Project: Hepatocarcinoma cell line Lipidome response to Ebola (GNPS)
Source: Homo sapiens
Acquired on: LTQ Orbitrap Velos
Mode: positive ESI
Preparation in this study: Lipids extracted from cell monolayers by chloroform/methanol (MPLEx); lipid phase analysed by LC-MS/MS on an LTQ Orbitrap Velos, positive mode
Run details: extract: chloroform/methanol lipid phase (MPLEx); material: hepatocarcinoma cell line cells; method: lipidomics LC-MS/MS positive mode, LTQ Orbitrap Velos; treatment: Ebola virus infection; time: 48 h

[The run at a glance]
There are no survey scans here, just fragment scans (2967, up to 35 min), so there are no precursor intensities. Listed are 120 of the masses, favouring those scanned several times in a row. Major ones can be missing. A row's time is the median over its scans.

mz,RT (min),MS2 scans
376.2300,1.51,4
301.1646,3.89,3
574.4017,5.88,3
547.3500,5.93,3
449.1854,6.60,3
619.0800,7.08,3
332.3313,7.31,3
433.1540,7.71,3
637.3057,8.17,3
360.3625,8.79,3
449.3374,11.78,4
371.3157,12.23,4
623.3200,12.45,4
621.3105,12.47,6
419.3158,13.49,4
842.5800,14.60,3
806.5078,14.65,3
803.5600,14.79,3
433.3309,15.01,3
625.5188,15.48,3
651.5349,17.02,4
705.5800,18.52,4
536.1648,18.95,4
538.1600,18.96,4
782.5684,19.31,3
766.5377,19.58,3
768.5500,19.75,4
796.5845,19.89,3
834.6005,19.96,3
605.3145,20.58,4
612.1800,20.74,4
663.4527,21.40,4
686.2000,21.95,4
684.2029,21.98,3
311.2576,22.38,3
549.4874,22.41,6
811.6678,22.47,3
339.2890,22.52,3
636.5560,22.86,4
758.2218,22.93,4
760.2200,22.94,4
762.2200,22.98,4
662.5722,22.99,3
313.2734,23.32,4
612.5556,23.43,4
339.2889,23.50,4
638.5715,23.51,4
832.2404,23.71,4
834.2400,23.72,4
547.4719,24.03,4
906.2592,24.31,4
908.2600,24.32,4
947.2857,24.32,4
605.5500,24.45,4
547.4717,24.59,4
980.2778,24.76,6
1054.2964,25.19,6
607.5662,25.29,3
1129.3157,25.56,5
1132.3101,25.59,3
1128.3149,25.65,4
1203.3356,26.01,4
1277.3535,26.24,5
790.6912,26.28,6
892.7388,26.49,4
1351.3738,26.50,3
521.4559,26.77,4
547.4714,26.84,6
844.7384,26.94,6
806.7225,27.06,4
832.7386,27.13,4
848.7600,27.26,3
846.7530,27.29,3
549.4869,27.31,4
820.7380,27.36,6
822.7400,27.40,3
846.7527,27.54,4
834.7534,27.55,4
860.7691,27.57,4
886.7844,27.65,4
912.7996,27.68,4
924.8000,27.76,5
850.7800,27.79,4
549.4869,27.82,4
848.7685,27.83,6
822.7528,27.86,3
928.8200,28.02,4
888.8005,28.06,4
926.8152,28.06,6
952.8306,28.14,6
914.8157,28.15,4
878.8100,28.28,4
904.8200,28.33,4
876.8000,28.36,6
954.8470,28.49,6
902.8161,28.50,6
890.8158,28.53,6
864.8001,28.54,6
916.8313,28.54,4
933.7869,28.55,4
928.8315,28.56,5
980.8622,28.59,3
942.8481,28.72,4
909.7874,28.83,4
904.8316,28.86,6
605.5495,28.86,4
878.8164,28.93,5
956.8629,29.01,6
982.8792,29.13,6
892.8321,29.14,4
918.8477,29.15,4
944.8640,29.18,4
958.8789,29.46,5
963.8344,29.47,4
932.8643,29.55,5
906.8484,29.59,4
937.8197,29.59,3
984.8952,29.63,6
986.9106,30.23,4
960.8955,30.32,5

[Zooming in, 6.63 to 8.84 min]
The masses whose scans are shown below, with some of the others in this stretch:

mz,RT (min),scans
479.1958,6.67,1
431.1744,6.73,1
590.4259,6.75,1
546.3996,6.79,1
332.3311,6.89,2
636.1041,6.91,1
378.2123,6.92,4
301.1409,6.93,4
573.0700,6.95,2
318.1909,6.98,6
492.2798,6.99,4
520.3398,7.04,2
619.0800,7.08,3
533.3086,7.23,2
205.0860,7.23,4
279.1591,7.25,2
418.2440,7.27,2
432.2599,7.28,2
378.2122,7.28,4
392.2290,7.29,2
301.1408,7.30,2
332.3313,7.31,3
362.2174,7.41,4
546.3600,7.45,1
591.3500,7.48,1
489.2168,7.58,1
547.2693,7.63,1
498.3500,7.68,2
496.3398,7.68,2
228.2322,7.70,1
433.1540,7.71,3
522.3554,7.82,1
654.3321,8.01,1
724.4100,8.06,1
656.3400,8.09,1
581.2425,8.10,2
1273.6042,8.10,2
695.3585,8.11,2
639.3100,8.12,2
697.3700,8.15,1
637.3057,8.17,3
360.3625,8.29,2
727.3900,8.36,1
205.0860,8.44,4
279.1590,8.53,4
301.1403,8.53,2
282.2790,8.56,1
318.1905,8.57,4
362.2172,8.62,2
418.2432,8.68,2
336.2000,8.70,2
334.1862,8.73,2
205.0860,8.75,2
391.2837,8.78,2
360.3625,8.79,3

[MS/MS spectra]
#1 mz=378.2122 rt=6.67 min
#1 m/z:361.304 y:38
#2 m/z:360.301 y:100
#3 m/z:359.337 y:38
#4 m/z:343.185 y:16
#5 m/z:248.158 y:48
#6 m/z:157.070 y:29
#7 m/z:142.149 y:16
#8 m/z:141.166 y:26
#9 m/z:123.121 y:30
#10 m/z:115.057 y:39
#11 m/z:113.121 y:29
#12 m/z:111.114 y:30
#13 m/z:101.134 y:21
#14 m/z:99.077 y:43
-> Tentative composition C17H32NO8+. A better scan would help confirm this. Much of the strong signal is not assigned to this ion.

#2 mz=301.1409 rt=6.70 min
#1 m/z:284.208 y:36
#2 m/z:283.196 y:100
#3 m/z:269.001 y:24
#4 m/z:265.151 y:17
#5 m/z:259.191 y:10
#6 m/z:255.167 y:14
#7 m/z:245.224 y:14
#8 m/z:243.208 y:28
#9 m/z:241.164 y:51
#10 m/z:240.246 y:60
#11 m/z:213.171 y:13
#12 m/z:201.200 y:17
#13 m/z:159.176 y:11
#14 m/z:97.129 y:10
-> The ion is C16H22NaO4+. Another ion of the same compound would help confirm this. Much of the strong signal is not assigned to this ion.

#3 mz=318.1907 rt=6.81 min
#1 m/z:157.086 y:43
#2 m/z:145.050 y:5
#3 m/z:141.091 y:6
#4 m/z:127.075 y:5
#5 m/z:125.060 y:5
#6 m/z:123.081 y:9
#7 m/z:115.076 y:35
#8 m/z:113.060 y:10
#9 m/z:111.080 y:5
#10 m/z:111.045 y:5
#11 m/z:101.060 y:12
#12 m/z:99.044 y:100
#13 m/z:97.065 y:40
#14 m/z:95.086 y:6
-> Ion C15H28NO6+, likely [M+NH4]+ of C15H24O6; structure open.
Possible structures for C15H24O6 [M+NH4]+ (probability):
- CC=COC1C(C2COC(C)(C)O2)OC2OC(C)(C)OC21 0.11
- not listed 0.89
Annotated peaks:
- 95.086 C7H11+
- 97.065 C6H9O+
- 99.044 C5H7O2+
- 101.060 C5H9O2+
- 111.045 C6H7O2+
- 111.080 C7H11O+
- 113.060 C6H9O2+
- 115.076 C6H11O2+
- 123.081 C8H11O+
- 125.060 C7H9O2+
- 127.075 C7H11O2+
- 141.091 C8H13O2+
- 145.050 C6H9O4+
- 157.086 C8H13O3+

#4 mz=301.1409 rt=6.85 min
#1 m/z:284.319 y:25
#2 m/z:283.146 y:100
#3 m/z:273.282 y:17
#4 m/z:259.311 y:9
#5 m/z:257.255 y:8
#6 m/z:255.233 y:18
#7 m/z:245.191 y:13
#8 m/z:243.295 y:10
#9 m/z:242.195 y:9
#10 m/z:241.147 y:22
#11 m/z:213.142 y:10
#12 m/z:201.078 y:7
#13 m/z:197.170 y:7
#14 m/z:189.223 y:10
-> The ion is C16H22NaO4+. Another ion of the same compound would help confirm this. Much of the strong signal is not assigned to this ion.

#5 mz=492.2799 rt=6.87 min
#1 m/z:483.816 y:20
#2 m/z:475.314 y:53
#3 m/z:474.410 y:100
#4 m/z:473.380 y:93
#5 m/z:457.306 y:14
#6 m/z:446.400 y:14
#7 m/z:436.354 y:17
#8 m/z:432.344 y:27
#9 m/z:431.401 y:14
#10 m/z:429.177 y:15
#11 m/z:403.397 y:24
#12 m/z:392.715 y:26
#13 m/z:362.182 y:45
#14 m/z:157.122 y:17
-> The ion is C23H42NO10+. A better scan would help confirm this. Much of the strong signal is not assigned to this ion.

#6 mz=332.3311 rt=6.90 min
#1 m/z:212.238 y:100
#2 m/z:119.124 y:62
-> Tentative composition C23H42N+. Likely class: Benzene and substituted derivatives.
Annotated peaks:
- 212.238 C14H30N+

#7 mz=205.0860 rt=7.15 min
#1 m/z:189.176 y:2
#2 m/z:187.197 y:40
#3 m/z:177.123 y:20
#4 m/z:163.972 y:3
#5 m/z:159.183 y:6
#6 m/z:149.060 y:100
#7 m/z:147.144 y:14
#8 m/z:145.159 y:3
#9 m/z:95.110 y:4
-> Tentative composition C12H13O3+.
Annotated peaks:
- 149.060 C9H9O2+ (C3H4O lost)

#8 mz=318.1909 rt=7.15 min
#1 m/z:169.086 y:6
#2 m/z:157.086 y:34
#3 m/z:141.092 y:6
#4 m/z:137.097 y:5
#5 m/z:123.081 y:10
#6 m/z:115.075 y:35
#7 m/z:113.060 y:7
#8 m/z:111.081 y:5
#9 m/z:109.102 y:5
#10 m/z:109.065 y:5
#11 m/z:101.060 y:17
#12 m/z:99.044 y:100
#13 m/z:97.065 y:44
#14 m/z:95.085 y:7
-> Ion C15H28NO6+, likely [M+NH4]+ of C15H24O6; structure open.
Possible structures for C15H24O6 [M+NH4]+ (probability):
- CC=COC1C(C2COC(C)(C)O2)OC2OC(C)(C)OC21 0.11
- not listed 0.89
Annotated peaks:
- 95.085 C7H11+
- 97.065 C6H9O+
- 99.044 C5H7O2+
- 101.060 C5H9O2+
- 109.065 C7H9O+
- 109.102 C8H13+
- 111.081 C7H11O+
- 113.060 C6H9O2+
- 115.075 C6H11O2+
- 123.081 C8H11O+
- 137.097 C9H13O+
- 141.092 C8H13O2+
- 157.086 C8H13O3+
- 169.086 C9H13O3+

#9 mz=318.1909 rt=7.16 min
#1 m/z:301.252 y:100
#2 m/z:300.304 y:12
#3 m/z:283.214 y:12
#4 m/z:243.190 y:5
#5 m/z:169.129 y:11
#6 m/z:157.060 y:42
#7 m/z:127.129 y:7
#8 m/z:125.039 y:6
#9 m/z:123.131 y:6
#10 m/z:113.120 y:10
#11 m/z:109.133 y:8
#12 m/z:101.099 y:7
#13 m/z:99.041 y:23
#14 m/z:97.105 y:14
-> The ion is C15H28NO6+. A better scan would help confirm this. Much of the strong signal is not assigned to this ion.

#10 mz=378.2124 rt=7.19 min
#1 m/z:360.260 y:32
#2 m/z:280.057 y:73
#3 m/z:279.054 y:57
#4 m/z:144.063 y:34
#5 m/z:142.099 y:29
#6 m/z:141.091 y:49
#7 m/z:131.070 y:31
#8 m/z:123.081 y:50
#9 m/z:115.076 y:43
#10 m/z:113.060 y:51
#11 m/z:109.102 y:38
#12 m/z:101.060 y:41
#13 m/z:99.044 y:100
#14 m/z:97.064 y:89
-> Small ions: 131.070 C6H11O3+, 123.081 C8H11O+, 115.076 C6H11O2+, 113.060 C6H9O2+, 109.102 C8H13+, 101.060 C5H9O2+. Formula: undetermined. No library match.

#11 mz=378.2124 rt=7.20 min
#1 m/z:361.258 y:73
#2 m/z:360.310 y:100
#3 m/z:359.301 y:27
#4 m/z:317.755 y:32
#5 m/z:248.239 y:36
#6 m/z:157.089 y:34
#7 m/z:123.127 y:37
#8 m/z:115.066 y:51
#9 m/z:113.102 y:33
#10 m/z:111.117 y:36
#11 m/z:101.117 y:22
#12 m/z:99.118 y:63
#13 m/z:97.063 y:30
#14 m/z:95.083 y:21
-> Small ions: 111.117 C8H15+. Formula: undetermined. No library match.

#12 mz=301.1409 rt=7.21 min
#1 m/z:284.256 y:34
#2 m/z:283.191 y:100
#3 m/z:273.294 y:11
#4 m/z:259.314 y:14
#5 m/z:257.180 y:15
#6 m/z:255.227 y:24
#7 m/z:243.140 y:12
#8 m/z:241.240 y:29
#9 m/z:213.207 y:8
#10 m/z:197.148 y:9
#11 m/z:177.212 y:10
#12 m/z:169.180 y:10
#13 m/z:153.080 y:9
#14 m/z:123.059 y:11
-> The ion is C16H22NaO4+. A better scan would help confirm this. Much of the strong signal is not assigned to this ion.

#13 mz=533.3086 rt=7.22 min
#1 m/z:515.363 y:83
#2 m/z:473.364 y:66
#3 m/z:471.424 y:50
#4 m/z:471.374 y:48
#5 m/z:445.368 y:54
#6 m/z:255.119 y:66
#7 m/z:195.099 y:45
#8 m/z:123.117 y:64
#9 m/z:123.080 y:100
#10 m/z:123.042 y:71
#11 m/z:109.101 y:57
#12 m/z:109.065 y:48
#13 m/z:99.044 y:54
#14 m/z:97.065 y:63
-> Tentative composition C28H46NaO8+. A better scan would help confirm this.
Annotated peaks:
- 97.065 C6H9O+
- 99.044 C5H7O2+
- 109.065 C7H9O+
- 109.101 C8H13+
- 123.042 C5H8NaO2+
- 123.080 C8H11O+
- 123.117 C9H15+
- 195.099 C9H16NaO3+
- 255.119 C11H20NaO5+

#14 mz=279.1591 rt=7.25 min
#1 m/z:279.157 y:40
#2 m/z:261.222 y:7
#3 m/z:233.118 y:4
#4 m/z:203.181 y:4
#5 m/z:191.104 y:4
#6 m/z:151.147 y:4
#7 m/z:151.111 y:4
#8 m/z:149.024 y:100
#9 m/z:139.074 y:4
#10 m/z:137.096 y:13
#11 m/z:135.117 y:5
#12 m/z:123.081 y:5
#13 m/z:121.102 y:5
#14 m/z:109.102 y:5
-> Ion C16H23O4+, likely [M+H]+ of C16H22O4; structure open. Likely class: Benzene and substituted derivatives.
Possible structures for C16H22O4 [M+H]+ (probability):
- Dibutyl phthalate, CCCCOC(=O)c1ccccc1C(=O)OCCCC 0.20
- Diisobutyl phthalate, CC(C)COC(=O)c1ccccc1C(=O)OCC(C)C 0.08
- Octyl hydrogen phthalate, CCCCCCCCOC(=O)c1ccccc1C(=O)O 0.06
- MEHP, CCCCC(CC)COC(=O)c1ccccc1C(=O)O 0.04
- not listed 0.62
Annotated peaks:
- 109.102 C8H13+
- 121.102 C9H13+
- 123.081 C8H11O+
- 135.117 C10H15+
- 137.096 C9H13O+
- 149.024 C8H5O3+
- 151.111 C10H15O+
- 279.157 C16H23O4+ (precursor)

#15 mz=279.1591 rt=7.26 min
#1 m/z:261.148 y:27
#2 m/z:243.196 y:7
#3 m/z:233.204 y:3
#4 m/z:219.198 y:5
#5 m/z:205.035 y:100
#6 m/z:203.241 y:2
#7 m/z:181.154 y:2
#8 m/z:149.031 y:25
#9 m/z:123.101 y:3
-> The ion is C16H23O4+. A better scan would help confirm this. Much of the strong signal is not assigned to this ion.

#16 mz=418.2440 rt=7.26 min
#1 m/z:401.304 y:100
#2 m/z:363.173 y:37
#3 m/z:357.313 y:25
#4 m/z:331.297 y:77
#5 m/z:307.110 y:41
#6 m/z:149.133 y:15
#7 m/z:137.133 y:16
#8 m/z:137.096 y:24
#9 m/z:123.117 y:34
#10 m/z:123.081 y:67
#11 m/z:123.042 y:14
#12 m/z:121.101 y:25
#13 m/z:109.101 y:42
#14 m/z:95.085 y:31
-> Small ions: 149.133 C11H17+, 137.133 C10H17+, 137.096 C9H13O+, 123.117 C9H15+, 123.081 C8H11O+, 121.101 C9H13+, 109.101 C8H13+, 95.085 C7H11+. Formula: undetermined. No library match.

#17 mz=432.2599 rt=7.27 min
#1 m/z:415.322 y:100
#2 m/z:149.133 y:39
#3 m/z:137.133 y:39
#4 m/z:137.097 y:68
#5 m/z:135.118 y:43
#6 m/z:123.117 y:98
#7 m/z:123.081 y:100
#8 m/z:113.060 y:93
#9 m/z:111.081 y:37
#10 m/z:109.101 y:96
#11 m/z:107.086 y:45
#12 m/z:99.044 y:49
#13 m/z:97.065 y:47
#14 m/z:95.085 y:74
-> Tentative composition C21H38NO8+. A better scan would help confirm this.
Annotated peaks:
- 95.085 C7H11+
- 97.065 C6H9O+
- 99.044 C5H7O2+
- 107.086 C8H11+
- 109.101 C8H13+
- 111.081 C7H11O+
- 113.060 C6H9O2+
- 123.081 C8H11O+
- 123.117 C9H15+
- 135.118 C10H15+
- 137.097 C9H13O+
- 137.133 C10H17+
- 149.133 C11H17+

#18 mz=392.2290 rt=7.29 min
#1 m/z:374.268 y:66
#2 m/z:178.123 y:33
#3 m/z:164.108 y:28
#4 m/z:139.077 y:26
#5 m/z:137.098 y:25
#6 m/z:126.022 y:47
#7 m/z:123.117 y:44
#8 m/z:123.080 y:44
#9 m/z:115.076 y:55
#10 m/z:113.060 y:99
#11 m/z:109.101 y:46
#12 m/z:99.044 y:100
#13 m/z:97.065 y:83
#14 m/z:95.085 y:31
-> Tentative composition C18H34NO8+. A better scan would help confirm this.
Annotated peaks:
- 95.085 C7H11+
- 97.065 C6H9O+
- 99.044 C5H7O2+
- 109.101 C8H13+
- 113.060 C6H9O2+
- 115.076 C6H11O2+
- 123.080 C8H11O+
- 123.117 C9H15+
- 164.108 C10H14NO+
- 178.123 C11H16NO+

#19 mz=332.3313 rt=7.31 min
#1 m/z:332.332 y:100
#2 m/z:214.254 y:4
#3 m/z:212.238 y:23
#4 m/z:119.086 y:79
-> [M]+ of C23H42N; probably dodecyl-[(4-ethylphenyl)methyl]-dimethylazanium, CCCCCCCCCCCC[N+](C)(C)Cc1ccc(CC)cc1 or a near isomer. Likely class: Benzene and substituted derivatives.
Annotated peaks:
- 119.086 C9H11+
- 212.238 C14H30N+
- 214.254 C14H32N+
- 332.332 C23H42N+ (precursor)

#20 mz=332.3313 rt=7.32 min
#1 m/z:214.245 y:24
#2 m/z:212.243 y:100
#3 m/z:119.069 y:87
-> The ion is C23H42N+. A better scan would help confirm this. Much of the strong signal is not assigned to this ion.

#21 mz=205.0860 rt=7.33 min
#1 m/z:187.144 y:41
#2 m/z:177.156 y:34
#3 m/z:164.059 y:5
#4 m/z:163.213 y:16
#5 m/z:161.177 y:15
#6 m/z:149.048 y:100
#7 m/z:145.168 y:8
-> Tentative composition C12H13O3+. A better scan would help confirm this. Much of the strong signal is not assigned to this ion.

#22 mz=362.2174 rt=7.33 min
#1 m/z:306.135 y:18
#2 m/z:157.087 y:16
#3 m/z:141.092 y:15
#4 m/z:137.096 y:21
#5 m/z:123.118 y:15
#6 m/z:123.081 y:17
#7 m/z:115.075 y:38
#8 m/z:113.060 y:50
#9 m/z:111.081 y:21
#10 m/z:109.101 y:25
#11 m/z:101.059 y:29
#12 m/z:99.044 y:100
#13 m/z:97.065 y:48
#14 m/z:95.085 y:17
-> Ion C17H32NO7+, likely [M+NH4]+ of C17H28O7; structure open.
Annotated peaks:
- 95.085 C7H11+
- 97.065 C6H9O+
- 99.044 C5H7O2+
- 101.059 C5H9O2+
- 109.101 C8H13+
- 111.081 C7H11O+
- 113.060 C6H9O2+
- 115.075 C6H11O2+
- 123.081 C8H11O+
- 123.118 C9H15+
- 137.096 C9H13O+
- 141.092 C8H13O2+
- 157.087 C8H13O3+

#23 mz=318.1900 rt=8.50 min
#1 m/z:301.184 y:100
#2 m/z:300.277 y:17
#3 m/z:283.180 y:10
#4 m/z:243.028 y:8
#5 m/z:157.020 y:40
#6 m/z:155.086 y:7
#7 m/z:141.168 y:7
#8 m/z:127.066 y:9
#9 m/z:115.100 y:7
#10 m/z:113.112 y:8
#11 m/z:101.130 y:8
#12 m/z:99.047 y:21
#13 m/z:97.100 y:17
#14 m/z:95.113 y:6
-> The ion is C15H28NO6+. A better scan would help confirm this. Much of the strong signal is not assigned to this ion.

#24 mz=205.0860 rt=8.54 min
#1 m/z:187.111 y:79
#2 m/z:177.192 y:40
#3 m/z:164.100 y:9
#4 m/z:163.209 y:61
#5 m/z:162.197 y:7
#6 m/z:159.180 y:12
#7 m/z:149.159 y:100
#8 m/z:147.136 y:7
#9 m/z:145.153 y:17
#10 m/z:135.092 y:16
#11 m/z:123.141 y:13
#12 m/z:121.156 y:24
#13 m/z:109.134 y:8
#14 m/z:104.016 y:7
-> Tentative composition C12H13O3+. A better scan would help confirm this. Much of the strong signal is not assigned to this ion.

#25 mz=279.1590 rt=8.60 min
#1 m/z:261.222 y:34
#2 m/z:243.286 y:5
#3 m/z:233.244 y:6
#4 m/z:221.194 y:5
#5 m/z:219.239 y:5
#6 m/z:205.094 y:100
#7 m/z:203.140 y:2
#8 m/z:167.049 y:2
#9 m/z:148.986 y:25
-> The ion is C16H23O4+. A better scan would help confirm this. Much of the strong signal is not assigned to this ion.

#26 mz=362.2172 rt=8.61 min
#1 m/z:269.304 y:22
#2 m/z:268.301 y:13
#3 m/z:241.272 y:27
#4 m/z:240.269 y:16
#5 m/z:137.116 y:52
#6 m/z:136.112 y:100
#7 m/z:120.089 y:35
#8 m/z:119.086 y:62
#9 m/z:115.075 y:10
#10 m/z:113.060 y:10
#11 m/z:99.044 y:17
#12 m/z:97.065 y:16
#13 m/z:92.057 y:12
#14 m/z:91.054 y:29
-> Tentative composition C17H32NO7+. This spectrum alone may not be enough to confirm it.
Annotated peaks:
- 91.054 C7H7+
- 97.065 C6H9O+
- 99.044 C5H7O2+
- 113.060 C6H9O2+
- 115.075 C6H11O2+
- 119.086 C9H11+
- 136.112 C9H14N+

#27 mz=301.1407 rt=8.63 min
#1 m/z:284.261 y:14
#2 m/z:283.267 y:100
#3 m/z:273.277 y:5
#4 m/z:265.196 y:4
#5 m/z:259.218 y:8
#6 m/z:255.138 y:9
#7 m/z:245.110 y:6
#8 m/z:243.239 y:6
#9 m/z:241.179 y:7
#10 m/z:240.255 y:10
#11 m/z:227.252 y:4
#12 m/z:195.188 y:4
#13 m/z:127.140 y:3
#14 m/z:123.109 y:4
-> The ion is C16H22NaO4+. Another ion of the same compound would help confirm this. Much of the strong signal is not assigned to this ion.

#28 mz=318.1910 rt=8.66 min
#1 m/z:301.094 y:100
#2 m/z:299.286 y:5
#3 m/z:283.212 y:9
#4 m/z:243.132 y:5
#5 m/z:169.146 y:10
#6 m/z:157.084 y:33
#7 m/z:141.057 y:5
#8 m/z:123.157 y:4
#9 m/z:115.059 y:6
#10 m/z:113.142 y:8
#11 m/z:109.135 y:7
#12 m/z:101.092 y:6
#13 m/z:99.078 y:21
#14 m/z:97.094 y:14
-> The ion is C15H28NO6+. A better scan would help confirm this. Much of the strong signal is not assigned to this ion.

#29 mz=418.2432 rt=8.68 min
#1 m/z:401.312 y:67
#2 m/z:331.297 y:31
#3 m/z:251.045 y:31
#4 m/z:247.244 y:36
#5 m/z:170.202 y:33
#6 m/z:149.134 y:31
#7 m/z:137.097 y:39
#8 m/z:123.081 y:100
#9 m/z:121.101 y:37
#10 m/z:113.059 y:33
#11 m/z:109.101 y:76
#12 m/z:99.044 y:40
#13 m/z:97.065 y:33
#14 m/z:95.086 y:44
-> Tentative composition C20H36NO8+.

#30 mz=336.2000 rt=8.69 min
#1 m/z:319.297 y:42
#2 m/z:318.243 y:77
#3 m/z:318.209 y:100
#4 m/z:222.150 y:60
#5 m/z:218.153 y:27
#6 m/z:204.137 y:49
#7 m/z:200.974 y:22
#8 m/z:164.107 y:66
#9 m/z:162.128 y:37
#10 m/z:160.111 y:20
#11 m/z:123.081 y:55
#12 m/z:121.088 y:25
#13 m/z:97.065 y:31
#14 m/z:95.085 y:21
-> Small ions: 162.128 C11H16N+, 123.081 C8H11O+, 97.065 C6H9O+, 95.085 C7H11+. Formula: undetermined. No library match.

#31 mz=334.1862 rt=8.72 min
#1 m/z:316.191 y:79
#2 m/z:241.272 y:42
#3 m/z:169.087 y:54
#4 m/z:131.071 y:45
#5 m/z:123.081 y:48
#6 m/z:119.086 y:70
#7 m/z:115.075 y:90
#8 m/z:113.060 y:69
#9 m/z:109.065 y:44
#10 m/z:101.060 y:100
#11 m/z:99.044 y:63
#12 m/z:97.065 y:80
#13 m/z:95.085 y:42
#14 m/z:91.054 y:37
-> Tentative composition C15H28NO7+. This spectrum alone may not be enough to confirm it.
Annotated peaks:
- 91.054 C7H7+
- 95.085 C7H11+
- 97.065 C6H9O+
- 99.044 C5H7O2+
- 101.060 C5H9O2+
- 109.065 C7H9O+
- 113.060 C6H9O2+
- 115.075 C6H11O2+
- 119.086 C9H11+
- 123.081 C8H11O+
- 131.071 C6H11O3+
- 169.087 C9H13O3+

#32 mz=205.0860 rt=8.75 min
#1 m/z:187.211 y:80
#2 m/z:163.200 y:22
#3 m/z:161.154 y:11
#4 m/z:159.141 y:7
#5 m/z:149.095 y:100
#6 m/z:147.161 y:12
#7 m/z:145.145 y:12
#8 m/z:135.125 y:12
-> Tentative composition C12H13O3+. A better scan would help confirm this. Much of the strong signal is not assigned to this ion.

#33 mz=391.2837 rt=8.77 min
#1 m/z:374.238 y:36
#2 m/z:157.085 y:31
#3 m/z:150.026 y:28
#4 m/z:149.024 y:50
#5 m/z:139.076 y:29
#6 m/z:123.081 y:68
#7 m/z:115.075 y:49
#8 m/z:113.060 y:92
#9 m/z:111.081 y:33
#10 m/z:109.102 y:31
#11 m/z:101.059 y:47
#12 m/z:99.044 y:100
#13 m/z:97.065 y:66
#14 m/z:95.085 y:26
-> Ion C24H39O4+, likely [M+H]+ of C24H38O4; structure open.
Annotated peaks:
- 95.085 C7H11+
- 97.065 C6H9O+
- 99.044 C5H7O2+
- 101.059 C5H9O2+
- 109.102 C8H13+
- 111.081 C7H11O+
- 113.060 C6H9O2+
- 115.075 C6H11O2+
- 123.081 C8H11O+
- 139.076 C8H11O2+
- 149.024 C8H5O3+
- 157.085 C8H13O3+

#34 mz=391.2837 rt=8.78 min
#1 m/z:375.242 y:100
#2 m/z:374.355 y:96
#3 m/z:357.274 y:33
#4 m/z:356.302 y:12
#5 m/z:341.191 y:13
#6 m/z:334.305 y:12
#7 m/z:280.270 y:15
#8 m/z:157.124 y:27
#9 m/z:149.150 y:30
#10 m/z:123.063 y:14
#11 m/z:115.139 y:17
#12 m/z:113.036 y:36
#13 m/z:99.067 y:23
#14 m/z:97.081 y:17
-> The ion is C24H39O4+. A better scan would help confirm this. Much of the strong signal is not assigned to this ion.

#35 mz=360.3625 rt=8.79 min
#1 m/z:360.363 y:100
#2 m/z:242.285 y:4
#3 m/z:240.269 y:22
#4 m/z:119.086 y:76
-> [M]+ of C25H46N; a weak lead is (4-ethylphenyl)methyl-dimethyl-tetradecylazanium, CCCCCCCCCCCCCC[N+](C)(C)Cc1ccc(CC)cc1 or something close to it. Likely class: Benzene and substituted derivatives.
Annotated peaks:
- 119.086 C9H11+
- 240.269 C16H34N+
- 242.285 C16H36N+
- 360.363 C25H46N+ (precursor)

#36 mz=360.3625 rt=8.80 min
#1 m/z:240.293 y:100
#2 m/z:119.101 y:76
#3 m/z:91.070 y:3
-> The ion is C25H46N+. A better scan would help confirm this. Much of the strong signal is not assigned to this ion.

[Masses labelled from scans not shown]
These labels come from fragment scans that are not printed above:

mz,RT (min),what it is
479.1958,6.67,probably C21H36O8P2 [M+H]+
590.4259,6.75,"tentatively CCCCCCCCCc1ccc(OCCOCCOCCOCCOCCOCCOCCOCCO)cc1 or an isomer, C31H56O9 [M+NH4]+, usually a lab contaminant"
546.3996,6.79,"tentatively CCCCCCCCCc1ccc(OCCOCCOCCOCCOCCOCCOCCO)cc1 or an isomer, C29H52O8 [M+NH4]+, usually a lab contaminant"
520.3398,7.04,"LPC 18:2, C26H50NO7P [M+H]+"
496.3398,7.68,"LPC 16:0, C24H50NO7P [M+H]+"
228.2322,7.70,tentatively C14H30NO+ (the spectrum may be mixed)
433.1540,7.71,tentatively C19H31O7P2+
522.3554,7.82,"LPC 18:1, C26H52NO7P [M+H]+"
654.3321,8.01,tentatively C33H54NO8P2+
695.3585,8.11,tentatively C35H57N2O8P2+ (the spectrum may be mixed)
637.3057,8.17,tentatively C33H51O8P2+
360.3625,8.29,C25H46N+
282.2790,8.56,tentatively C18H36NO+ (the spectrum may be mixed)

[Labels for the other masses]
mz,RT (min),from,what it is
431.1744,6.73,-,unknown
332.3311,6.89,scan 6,tentatively C23H42N+
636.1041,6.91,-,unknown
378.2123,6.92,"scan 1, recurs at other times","tentatively C17H32NO8+ (the spectrum may be mixed) (perhaps background, or a peak's tail)"
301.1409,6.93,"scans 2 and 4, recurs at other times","probably C16H22NaO4+ (the spectrum may be mixed) (perhaps background, or a peak's tail)"
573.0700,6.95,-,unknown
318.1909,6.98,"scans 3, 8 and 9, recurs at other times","probably C15H24O6 [M+NH4]+ (perhaps background, or a peak's tail)"
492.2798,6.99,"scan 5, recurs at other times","probably C23H42NO10+ (the spectrum may be mixed) (perhaps background, or a peak's tail)"
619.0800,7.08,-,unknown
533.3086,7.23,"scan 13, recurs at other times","tentatively C28H46NaO8+ (perhaps background, or a peak's tail)"
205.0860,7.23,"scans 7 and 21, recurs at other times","tentatively C12H13O3+ (perhaps background, or a peak's tail)"
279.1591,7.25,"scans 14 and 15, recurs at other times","probably C16H22O4 [M+H]+ (perhaps background, or a peak's tail)"
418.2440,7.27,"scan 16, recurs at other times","unknown (perhaps background, or a peak's tail)"
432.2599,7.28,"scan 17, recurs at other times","tentatively C21H38NO8+ (perhaps background, or a peak's tail)"
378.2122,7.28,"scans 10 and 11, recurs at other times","unknown (perhaps background, or a peak's tail)"
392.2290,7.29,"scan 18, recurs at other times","tentatively C18H34NO8+ (perhaps background, or a peak's tail)"
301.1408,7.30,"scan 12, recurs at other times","probably C16H22NaO4+ (the spectrum may be mixed) (perhaps background, or a peak's tail)"
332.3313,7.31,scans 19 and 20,"likely dodecyl-[(4-ethylphenyl)methyl]-dimethylazanium or an isomer, C23H42N [M]+, usually a lab contaminant"
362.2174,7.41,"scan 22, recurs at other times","probably C17H28O7 [M+NH4]+ (perhaps background, or a peak's tail)"
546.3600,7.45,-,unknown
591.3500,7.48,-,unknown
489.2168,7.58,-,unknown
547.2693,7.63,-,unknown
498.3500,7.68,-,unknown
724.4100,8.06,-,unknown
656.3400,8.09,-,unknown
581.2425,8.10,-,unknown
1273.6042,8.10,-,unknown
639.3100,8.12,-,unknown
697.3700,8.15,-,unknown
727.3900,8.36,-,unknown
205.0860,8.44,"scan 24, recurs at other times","tentatively C12H13O3+ (the spectrum may be mixed) (perhaps background, or a peak's tail)"
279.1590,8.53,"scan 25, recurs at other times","probably C16H23O4+ (the spectrum may be mixed) (perhaps background, or a peak's tail)"
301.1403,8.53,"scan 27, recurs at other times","probably C16H22NaO4+ (the spectrum may be mixed) (perhaps background, or a peak's tail)"
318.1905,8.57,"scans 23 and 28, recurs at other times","probably C15H28NO6+ (the spectrum may be mixed) (perhaps background, or a peak's tail)"
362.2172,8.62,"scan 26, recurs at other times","tentatively C17H32NO7+ (perhaps background, or a peak's tail)"
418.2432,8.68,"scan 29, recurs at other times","tentatively C20H36NO8+ (perhaps background, or a peak's tail)"
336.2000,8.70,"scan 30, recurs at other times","unknown (perhaps background, or a peak's tail)"
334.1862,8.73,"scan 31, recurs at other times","tentatively C15H28NO7+ (perhaps background, or a peak's tail)"
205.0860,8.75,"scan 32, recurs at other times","tentatively C12H13O3+ (the spectrum may be mixed) (perhaps background, or a peak's tail)"
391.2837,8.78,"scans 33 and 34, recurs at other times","probably C24H38O4 [M+H]+ (perhaps background, or a peak's tail)"
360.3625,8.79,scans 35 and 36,"tentatively (4-ethylphenyl)methyl-dimethyl-tetradecylazanium or an isomer, C25H46N [M]+, usually a lab contaminant"